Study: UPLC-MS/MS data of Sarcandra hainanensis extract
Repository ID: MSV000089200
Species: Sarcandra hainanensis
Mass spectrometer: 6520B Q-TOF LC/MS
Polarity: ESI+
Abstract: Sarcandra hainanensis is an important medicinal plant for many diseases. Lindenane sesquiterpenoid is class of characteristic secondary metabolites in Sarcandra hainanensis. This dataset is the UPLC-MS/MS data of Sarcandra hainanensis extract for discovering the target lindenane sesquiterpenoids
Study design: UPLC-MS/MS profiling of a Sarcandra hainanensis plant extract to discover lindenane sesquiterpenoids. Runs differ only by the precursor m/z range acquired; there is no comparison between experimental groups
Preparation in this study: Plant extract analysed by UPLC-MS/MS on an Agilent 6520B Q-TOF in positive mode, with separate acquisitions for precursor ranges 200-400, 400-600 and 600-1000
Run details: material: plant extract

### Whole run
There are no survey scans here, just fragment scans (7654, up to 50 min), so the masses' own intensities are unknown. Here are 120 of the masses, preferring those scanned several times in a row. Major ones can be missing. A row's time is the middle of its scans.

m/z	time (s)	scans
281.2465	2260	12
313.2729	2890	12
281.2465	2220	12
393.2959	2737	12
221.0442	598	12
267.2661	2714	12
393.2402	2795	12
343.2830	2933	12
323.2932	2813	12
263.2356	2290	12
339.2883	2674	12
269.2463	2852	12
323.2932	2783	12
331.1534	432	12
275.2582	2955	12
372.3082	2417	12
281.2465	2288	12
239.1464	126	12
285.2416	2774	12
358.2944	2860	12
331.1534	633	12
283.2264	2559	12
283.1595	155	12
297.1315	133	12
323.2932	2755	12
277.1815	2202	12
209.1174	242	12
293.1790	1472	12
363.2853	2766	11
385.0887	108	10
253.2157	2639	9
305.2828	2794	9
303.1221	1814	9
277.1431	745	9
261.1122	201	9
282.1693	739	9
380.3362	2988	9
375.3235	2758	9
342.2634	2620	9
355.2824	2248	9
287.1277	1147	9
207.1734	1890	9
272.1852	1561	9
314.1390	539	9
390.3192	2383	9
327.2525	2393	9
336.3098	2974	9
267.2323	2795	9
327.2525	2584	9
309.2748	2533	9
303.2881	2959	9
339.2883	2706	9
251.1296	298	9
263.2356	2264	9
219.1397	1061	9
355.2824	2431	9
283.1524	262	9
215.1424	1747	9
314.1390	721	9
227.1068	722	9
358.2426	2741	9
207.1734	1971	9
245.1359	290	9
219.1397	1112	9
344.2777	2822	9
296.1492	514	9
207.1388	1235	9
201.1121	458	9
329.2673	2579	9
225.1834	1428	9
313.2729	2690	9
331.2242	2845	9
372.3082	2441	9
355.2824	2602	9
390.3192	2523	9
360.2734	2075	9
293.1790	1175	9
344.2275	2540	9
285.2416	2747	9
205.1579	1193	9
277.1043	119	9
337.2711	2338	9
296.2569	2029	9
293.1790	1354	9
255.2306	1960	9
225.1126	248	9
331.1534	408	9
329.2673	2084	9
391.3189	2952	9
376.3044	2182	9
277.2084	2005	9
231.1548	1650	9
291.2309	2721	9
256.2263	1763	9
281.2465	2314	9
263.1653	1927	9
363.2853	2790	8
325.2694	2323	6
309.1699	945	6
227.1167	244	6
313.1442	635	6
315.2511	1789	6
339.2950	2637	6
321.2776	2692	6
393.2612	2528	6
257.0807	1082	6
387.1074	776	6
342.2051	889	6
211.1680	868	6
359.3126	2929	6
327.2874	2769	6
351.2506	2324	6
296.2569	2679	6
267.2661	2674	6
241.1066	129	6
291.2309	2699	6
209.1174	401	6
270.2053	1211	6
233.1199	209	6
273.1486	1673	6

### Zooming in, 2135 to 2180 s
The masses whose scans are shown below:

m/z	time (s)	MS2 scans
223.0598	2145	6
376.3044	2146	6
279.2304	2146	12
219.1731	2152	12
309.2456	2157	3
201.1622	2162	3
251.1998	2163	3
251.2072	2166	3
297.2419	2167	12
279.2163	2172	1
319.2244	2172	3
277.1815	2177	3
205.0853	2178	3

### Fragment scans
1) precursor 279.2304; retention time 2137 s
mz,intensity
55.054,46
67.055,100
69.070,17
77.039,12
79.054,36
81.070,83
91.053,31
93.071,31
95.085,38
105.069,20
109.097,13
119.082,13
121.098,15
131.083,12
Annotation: Likely formula C18H30O2 ([M+H]+, ion C18H31O2+). Estimated probability 0.71. Likely class: Fatty Acyls.
Fragment ions:
  105.069 C8H9+ loss of C10H22O2
  95.085 C7H11+ loss of C11H20O2
  91.053 C7H7+ loss of C11H24O2
  81.070 C6H9+ loss of C12H22O2
  79.054 C6H7+
  77.039 C6H5+
  69.070 C5H9+
  67.055 C5H7+
  55.054 C4H7+

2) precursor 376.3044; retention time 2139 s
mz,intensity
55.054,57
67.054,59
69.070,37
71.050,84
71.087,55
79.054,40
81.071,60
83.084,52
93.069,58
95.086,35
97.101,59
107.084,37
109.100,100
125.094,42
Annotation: Likely formula C20H38O5 ([M+NH4]+, ion C20H42NO5+). Estimated probability 0.86.
Fragment ions:
  125.094 C8H13O+
  109.100 C8H13+
  107.084 C8H11+
  97.101 C7H13+
  95.086 C7H11+
  93.069 C7H9+
  83.084 C6H11+
  81.071 C6H9+
  79.054 C6H7+
  71.050 C4H7O+
  69.070 C5H9+
  67.054 C5H7+
  55.054 C4H7+

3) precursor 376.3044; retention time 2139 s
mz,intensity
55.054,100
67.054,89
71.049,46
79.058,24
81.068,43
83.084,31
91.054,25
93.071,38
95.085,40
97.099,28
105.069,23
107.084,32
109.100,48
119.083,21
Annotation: Likely formula C20H38O5 ([M+NH4]+, ion C20H42NO5+). Estimated probability 0.86.
Fragment ions:
  109.100 C8H13+
  107.084 C8H11+
  105.069 C8H9+
  97.099 C7H13+
  95.085 C7H11+
  91.054 C7H7+
  83.084 C6H11+
  81.068 C6H9+
  71.049 C4H7O+
  67.054 C5H7+
  55.054 C4H7+

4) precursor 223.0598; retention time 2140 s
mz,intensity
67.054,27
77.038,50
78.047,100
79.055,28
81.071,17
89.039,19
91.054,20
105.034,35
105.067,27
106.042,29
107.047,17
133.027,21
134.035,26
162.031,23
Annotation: Tentatively Fraxidin, COc1cc2ccc(=O)oc2c(O)c1OC or a related isomer (C11H10O5, [M+H]+). Estimated probability 0.64. Likely class: Coumarins and derivatives.
Fragment ions:
  133.027 C8H5O2+ loss of C3H6O3
  107.047 C7H7O+ loss of C4H4O4
  105.034 C7H5O+ loss of C4H6O4
  91.054 C7H7+ loss of C4H4O5
  89.039 C7H5+ loss of C4H6O5
  79.055 C6H7+ loss of C5H4O5
  77.038 C6H5+ loss of C5H6O5
  67.054 C5H7+ loss of C6H4O5
Candidates for C11H10O5 [M+H]+, with the chance of each:
  Fraxidin, COc1cc2ccc(=O)oc2c(O)c1OC: 6%
  Isofraxidin, COc1cc2ccc(=O)oc2c(OC)c1O: 6%
  something else: 88%

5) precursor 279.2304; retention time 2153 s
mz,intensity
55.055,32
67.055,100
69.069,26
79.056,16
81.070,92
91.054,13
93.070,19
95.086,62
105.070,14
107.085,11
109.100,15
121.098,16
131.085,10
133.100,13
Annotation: Composition C18H31O2+; not identified further. Estimated probability 1.00. Likely class: Fatty Acyls.
Fragment ions:
  109.100 C8H13+ loss of C10H18O2
  107.085 C8H11+ loss of C10H20O2
  105.070 C8H9+ loss of C10H22O2
  95.086 C7H11+ loss of C11H20O2
  93.070 C7H9+ loss of C11H22O2
  91.054 C7H7+ loss of C11H24O2
  81.070 C6H9+ loss of C12H22O2
  69.069 C5H9+
  67.055 C5H7+
  55.055 C4H7+

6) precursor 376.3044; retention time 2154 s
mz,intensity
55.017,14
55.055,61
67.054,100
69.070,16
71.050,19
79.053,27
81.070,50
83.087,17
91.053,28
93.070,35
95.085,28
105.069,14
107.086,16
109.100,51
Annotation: Likely formula C20H38O5 ([M+NH4]+, ion C20H42NO5+). Estimated probability 0.87. Likely class: Fatty Acyls.
Fragment ions:
  109.100 C8H13+
  107.086 C8H11+
  105.069 C8H9+
  95.085 C7H11+
  93.070 C7H9+
  91.053 C7H7+
  81.070 C6H9+
  79.053 C6H7+
  71.050 C4H7O+
  69.070 C5H9+
  67.054 C5H7+
  55.055 C4H7+
  55.017 C3H3O+

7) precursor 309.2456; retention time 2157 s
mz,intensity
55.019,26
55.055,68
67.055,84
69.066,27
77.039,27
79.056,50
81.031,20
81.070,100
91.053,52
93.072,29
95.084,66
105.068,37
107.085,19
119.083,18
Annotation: Low-mass fragments fit 81.070 C6H9+, 77.039 C6H5+, 67.055 C5H7+, 55.055 C4H7+. No formula scored well. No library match.

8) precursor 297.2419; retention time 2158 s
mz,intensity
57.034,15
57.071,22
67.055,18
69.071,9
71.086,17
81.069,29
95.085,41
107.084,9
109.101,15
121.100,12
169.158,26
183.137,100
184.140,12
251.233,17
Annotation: Composition C18H33O3+; not identified further. Estimated probability 1.00.
Fragment ions:
  183.137 C11H19O2+ loss of C7H14O
  169.158 C11H21O+ loss of C7H12O2
  109.101 C8H13+ loss of C10H20O3
  107.084 C8H11+ loss of C10H22O3
  95.085 C7H11+
  81.069 C6H9+
  71.086 C5H11+
  69.071 C5H9+
  67.055 C5H7+
  57.071 C4H9+
  57.034 C3H5O+

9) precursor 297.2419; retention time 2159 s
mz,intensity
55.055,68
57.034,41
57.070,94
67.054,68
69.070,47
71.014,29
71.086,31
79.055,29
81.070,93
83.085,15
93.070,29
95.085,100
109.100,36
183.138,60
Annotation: Composition C18H33O3+; not identified further. Estimated probability 1.00.
Fragment ions:
  183.138 C11H19O2+ loss of C7H14O
  109.100 C8H13+ loss of C10H20O3
  95.085 C7H11+
  93.070 C7H9+
  83.085 C6H11+
  81.070 C6H9+
  79.055 C6H7+
  71.086 C5H11+
  71.014 C3H3O2+
  69.070 C5H9+
  67.054 C5H7+
  57.070 C4H9+
  57.034 C3H5O+
  55.055 C4H7+

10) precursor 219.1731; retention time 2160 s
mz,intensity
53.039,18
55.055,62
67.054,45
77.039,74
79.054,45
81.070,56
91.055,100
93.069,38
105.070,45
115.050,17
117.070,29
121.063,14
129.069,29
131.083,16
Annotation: Composition C15H23O+; not identified further. Estimated probability 1.00.
Fragment ions:
  121.063 C8H9O+ loss of C7H14
  117.070 C9H9+ loss of C6H14O
  105.070 C8H9+ loss of C7H14O
  93.069 C7H9+ loss of C8H14O
  91.055 C7H7+ loss of C8H16O
  81.070 C6H9+ loss of C9H14O
  79.054 C6H7+ loss of C9H16O
  77.039 C6H5+ loss of C9H18O
  67.054 C5H7+ loss of C10H16O
  55.055 C4H7+ loss of C11H16O
  53.039 C4H5+ loss of C11H18O

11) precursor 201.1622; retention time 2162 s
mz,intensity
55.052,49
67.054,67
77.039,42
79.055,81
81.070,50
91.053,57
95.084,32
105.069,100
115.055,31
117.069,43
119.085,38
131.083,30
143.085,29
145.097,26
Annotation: Composition C15H21+; not identified further. Estimated probability 0.96.
Fragment ions:
  143.085 C11H11+ loss of C4H10
  119.085 C9H11+ loss of C6H10
  117.069 C9H9+ loss of C6H12
  105.069 C8H9+ loss of C7H12
  95.084 C7H11+ loss of C8H10
  91.053 C7H7+ loss of C8H14
  81.070 C6H9+ loss of C9H12
  79.055 C6H7+ loss of C9H14
  77.039 C6H5+ loss of C9H16
  67.054 C5H7+ loss of C10H14

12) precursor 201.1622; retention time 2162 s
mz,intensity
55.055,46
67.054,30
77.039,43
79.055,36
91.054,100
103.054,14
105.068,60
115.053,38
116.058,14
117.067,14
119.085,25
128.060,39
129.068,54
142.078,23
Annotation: Composition C15H21+; not identified further. Estimated probability 0.96.
Fragment ions:
  119.085 C9H11+ loss of C6H10
  115.053 C9H7+ loss of C6H14
  103.054 C8H7+ loss of C7H14
  91.054 C7H7+ loss of C8H14
  79.055 C6H7+ loss of C9H14
  77.039 C6H5+ loss of C9H16
  67.054 C5H7+ loss of C10H14
  55.055 C4H7+ loss of C11H14

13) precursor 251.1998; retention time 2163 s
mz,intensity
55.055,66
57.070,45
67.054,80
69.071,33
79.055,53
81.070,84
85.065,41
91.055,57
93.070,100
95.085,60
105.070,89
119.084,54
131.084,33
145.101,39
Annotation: Likely formula C16H26O2 ([M+H]+, ion C16H27O2+). Estimated probability 0.96.
Fragment ions:
  119.084 C9H11+ loss of C7H16O2
  105.070 C8H9+ loss of C8H18O2
  95.085 C7H11+ loss of C9H16O2
  93.070 C7H9+ loss of C9H18O2
  91.055 C7H7+ loss of C9H20O2
  85.065 C5H9O+ loss of C11H18O
  81.070 C6H9+ loss of C10H18O2
  79.055 C6H7+ loss of C10H20O2
  69.071 C5H9+ loss of C11H18O2
  67.054 C5H7+ loss of C11H20O2
  57.070 C4H9+ loss of C12H18O2
  55.055 C4H7+ loss of C12H20O2

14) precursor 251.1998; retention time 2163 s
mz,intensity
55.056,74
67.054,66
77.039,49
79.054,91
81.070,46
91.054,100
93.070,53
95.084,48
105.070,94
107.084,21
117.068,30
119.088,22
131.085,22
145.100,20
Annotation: Likely formula C16H26O2 ([M+H]+, ion C16H27O2+). Estimated probability 0.96.
Fragment ions:
  117.068 C9H9+
  107.084 C8H11+ loss of C8H16O2
  105.070 C8H9+ loss of C8H18O2
  95.084 C7H11+ loss of C9H16O2
  93.070 C7H9+ loss of C9H18O2
  91.054 C7H7+ loss of C9H20O2
  81.070 C6H9+ loss of C10H18O2
  79.054 C6H7+ loss of C10H20O2
  77.039 C6H5+ loss of C10H22O2
  67.054 C5H7+ loss of C11H20O2

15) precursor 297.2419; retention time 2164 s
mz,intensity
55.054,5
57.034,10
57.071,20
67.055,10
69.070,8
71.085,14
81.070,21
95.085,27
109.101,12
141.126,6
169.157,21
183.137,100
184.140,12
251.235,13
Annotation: Composition C18H33O3+; not identified further. Estimated probability 1.00.
Fragment ions:
  251.235 C17H31O+ loss of CH2O2
  183.137 C11H19O2+ loss of C7H14O
  169.157 C11H21O+ loss of C7H12O2
  141.126 C9H17O+ loss of C9H16O2
  109.101 C8H13+ loss of C10H20O3
  95.085 C7H11+
  81.070 C6H9+
  71.085 C5H11+
  69.070 C5H9+
  67.055 C5H7+
  57.071 C4H9+
  57.034 C3H5O+
  55.054 C4H7+

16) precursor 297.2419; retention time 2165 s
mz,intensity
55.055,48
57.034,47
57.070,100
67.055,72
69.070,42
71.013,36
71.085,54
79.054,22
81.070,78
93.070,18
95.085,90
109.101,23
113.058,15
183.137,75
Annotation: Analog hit: FA 18:2 | [M+H-H2O]+ | delta +34.0055 | +H2O2. (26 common, 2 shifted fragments) That gives C18H33O3+. Treat the relationship as a lead only.
Fragment ions:
  183.137 C11H19O2+ loss of C7H14O
  113.058 C6H9O2+ loss of C12H24O
  109.101 C8H13+ loss of C10H20O3
  95.085 C7H11+
  93.070 C7H9+
  81.070 C6H9+
  79.054 C6H7+
  71.085 C5H11+
  69.070 C5H9+
  67.055 C5H7+
  57.070 C4H9+
  55.055 C4H7+

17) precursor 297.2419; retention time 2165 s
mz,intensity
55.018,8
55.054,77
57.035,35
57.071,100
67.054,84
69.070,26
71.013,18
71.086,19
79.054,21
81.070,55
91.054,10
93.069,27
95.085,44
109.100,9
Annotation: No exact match. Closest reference: Chaulmoogric Acid, O=C(O)CCCCCCCCCCCCC1C=CCC1 ([M+H]+ 281.2475), shifted by +15.9949 (+O). 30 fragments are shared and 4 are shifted. So [M+H]+ of C18H32O3. Treat the relationship as a lead only.
Fragment ions:
  109.100 C8H13+ loss of C10H20O3
  95.085 C7H11+
  93.069 C7H9+
  91.054 C7H7+
  81.070 C6H9+
  79.054 C6H7+
  71.086 C5H11+
  71.013 C3H3O2+
  69.070 C5H9+
  67.054 C5H7+
  57.071 C4H9+
  57.035 C3H5O+
  55.054 C4H7+
  55.018 C3H3O+

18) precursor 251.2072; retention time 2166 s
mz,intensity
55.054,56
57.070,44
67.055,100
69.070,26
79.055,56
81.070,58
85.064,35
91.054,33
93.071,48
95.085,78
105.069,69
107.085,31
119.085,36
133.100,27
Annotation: Low-mass fragments fit 69.070 C5H9+, 55.054 C4H7+. No formula scored well. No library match.

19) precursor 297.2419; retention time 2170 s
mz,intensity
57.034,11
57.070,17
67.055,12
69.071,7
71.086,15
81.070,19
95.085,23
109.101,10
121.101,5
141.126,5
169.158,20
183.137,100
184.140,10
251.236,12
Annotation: Composition C18H33O3+; not identified further. Estimated probability 1.00.
Fragment ions:
  251.236 C17H31O+ loss of CH2O2
  183.137 C11H19O2+ loss of C7H14O
  169.158 C11H21O+ loss of C7H12O2
  141.126 C9H17O+ loss of C9H16O2
  109.101 C8H13+ loss of C10H20O3
  95.085 C7H11+
  81.070 C6H9+
  71.086 C5H11+
  69.071 C5H9+
  67.055 C5H7+
  57.070 C4H9+
  57.034 C3H5O+

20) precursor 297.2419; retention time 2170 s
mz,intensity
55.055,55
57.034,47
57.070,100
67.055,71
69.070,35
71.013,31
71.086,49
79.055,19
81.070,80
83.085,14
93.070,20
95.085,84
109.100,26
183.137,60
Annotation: Composition C18H33O3+; not identified further. Estimated probability 1.00.
Fragment ions:
  183.137 C11H19O2+ loss of C7H14O
  109.100 C8H13+ loss of C10H20O3
  95.085 C7H11+
  93.070 C7H9+
  83.085 C6H11+
  81.070 C6H9+
  79.055 C6H7+
  71.086 C5H11+
  71.013 C3H3O2+
  69.070 C5H9+
  67.055 C5H7+
  57.070 C4H9+
  57.034 C3H5O+
  55.055 C4H7+

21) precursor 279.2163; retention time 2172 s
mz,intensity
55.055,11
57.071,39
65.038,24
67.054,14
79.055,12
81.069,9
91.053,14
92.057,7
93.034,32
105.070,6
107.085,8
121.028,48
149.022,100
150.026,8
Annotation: Low-mass fragments fit 105.070 C8H9+, 81.069 C6H9+, 79.055 C6H7+, 67.054 C5H7+, 65.038 C5H5+, 57.071 C4H9+, 55.055 C4H7+. No formula scored well. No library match.

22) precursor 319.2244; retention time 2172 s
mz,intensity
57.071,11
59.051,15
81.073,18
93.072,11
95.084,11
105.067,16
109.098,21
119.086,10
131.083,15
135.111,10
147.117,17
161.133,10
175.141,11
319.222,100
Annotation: Composition C20H31O3+; not identified further.

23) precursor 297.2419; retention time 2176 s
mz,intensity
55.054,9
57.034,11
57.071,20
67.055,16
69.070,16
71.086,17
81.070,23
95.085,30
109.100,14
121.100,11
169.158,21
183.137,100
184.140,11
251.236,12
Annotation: Composition C18H33O3+; not identified further. Estimated probability 1.00.
Fragment ions:
  251.236 C17H31O+ loss of CH2O2
  183.137 C11H19O2+ loss of C7H14O
  169.158 C11H21O+ loss of C7H12O2
  109.100 C8H13+ loss of C10H20O3
  95.085 C7H11+
  81.070 C6H9+
  71.086 C5H11+
  69.070 C5H9+
  67.055 C5H7+
  57.071 C4H9+
  57.034 C3H5O+
  55.054 C4H7+

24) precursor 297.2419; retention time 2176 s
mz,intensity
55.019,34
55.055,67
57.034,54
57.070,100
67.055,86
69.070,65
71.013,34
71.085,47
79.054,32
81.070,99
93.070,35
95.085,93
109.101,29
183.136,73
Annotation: Composition C18H33O3+; not identified further. Estimated probability 1.00.
Fragment ions:
  183.136 C11H19O2+ loss of C7H14O
  109.101 C8H13+ loss of C10H20O3
  95.085 C7H11+
  93.070 C7H9+
  81.070 C6H9+
  79.054 C6H7+
  71.085 C5H11+
  71.013 C3H3O2+
  69.070 C5H9+
  67.055 C5H7+
  57.070 C4H9+
  57.034 C3H5O+
  55.055 C4H7+
  55.019 C3H3O+

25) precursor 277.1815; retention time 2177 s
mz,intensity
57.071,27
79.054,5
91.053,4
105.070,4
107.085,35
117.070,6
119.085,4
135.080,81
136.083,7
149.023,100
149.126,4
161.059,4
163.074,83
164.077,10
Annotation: Low-mass fragments fit 117.070 C9H9+, 79.054 C6H7+, 57.071 C4H9+. No formula scored well. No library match.

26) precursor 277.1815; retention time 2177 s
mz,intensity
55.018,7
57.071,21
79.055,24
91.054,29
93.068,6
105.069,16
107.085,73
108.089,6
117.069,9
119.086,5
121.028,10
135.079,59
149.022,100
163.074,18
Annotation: Low-mass fragments fit 119.086 C9H11+, 105.069 C8H9+, 91.054 C7H7+, 79.055 C6H7+, 57.071 C4H9+, 55.018 C3H3O+. Tentative formulas, best first: C14H29O3S+ 0.30. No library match.

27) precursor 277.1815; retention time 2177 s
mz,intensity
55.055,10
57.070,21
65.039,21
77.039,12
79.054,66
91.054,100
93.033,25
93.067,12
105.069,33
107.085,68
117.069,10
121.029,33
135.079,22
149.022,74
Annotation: Tentative composition C14H29O3S+. This spectrum alone may not be enough to confirm it. Estimated probability 0.62.
Fragment ions:
  135.079 C9H11O+
  117.069 C9H9+
  107.085 C8H11+
  105.069 C8H9+
  93.033 C6H5O+
  91.054 C7H7+
  79.054 C6H7+
  77.039 C6H5+
  65.039 C5H5+
  57.070 C4H9+
  55.055 C4H7+

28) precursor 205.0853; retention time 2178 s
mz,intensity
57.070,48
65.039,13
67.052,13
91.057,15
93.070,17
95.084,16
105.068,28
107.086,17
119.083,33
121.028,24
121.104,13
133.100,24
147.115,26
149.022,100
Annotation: Tentative composition C12H13O3+. Estimated probability 0.84.
Fragment ions:
  149.022 C8H5O3+ loss of C4H8
  121.028 C7H5O2+ loss of C5H8O
  107.086 C8H11+ loss of C4H2O3
  105.068 C8H9+ loss of C4H4O3
  93.070 C7H9+ loss of C5H4O3
  65.039 C5H5+ loss of C7H8O3
  57.070 C4H9+ loss of C8H4O3

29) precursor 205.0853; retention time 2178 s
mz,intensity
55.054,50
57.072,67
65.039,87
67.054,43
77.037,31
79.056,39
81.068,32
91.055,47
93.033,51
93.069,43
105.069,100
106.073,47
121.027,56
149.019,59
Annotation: Tentative composition C12H13O3+. Estimated probability 0.61.
Fragment ions:
  121.027 C7H5O2+ loss of C5H8O
  105.069 C8H9+ loss of C4H4O3
  93.069 C7H9+ loss of C5H4O3
  93.033 C6H5O+ loss of C6H8O2
  77.037 C6H5+ loss of C6H8O3
  67.054 C5H7+ loss of C7H6O3
  65.039 C5H5+ loss of C7H8O3
  55.054 C4H7+ loss of C8H6O3

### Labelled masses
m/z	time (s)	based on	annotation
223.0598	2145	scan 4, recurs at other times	tentatively Fraxidin or an isomer, C11H10O5 [M+H]+ (perhaps background, or a peak's tail)
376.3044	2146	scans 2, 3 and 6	probably C20H38O5 [M+NH4]+
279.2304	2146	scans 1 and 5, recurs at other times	probably C18H30O2 [M+H]+ (perhaps background, or a peak's tail)
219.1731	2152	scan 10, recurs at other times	C15H23O+ (perhaps background, or a peak's tail)
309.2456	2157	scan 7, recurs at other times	no label (perhaps background, or a peak's tail)
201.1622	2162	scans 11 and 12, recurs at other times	C15H21+ (perhaps background, or a peak's tail)
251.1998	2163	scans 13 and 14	probably C16H26O2 [M+H]+
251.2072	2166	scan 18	no label
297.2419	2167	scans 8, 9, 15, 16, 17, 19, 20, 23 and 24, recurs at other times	probably C18H32O3 [M+H]+ (perhaps background, or a peak's tail)
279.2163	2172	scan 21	no label
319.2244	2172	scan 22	probably C20H31O3+
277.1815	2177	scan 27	tentatively C14H29O3S+
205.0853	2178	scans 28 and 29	tentatively C12H13O3+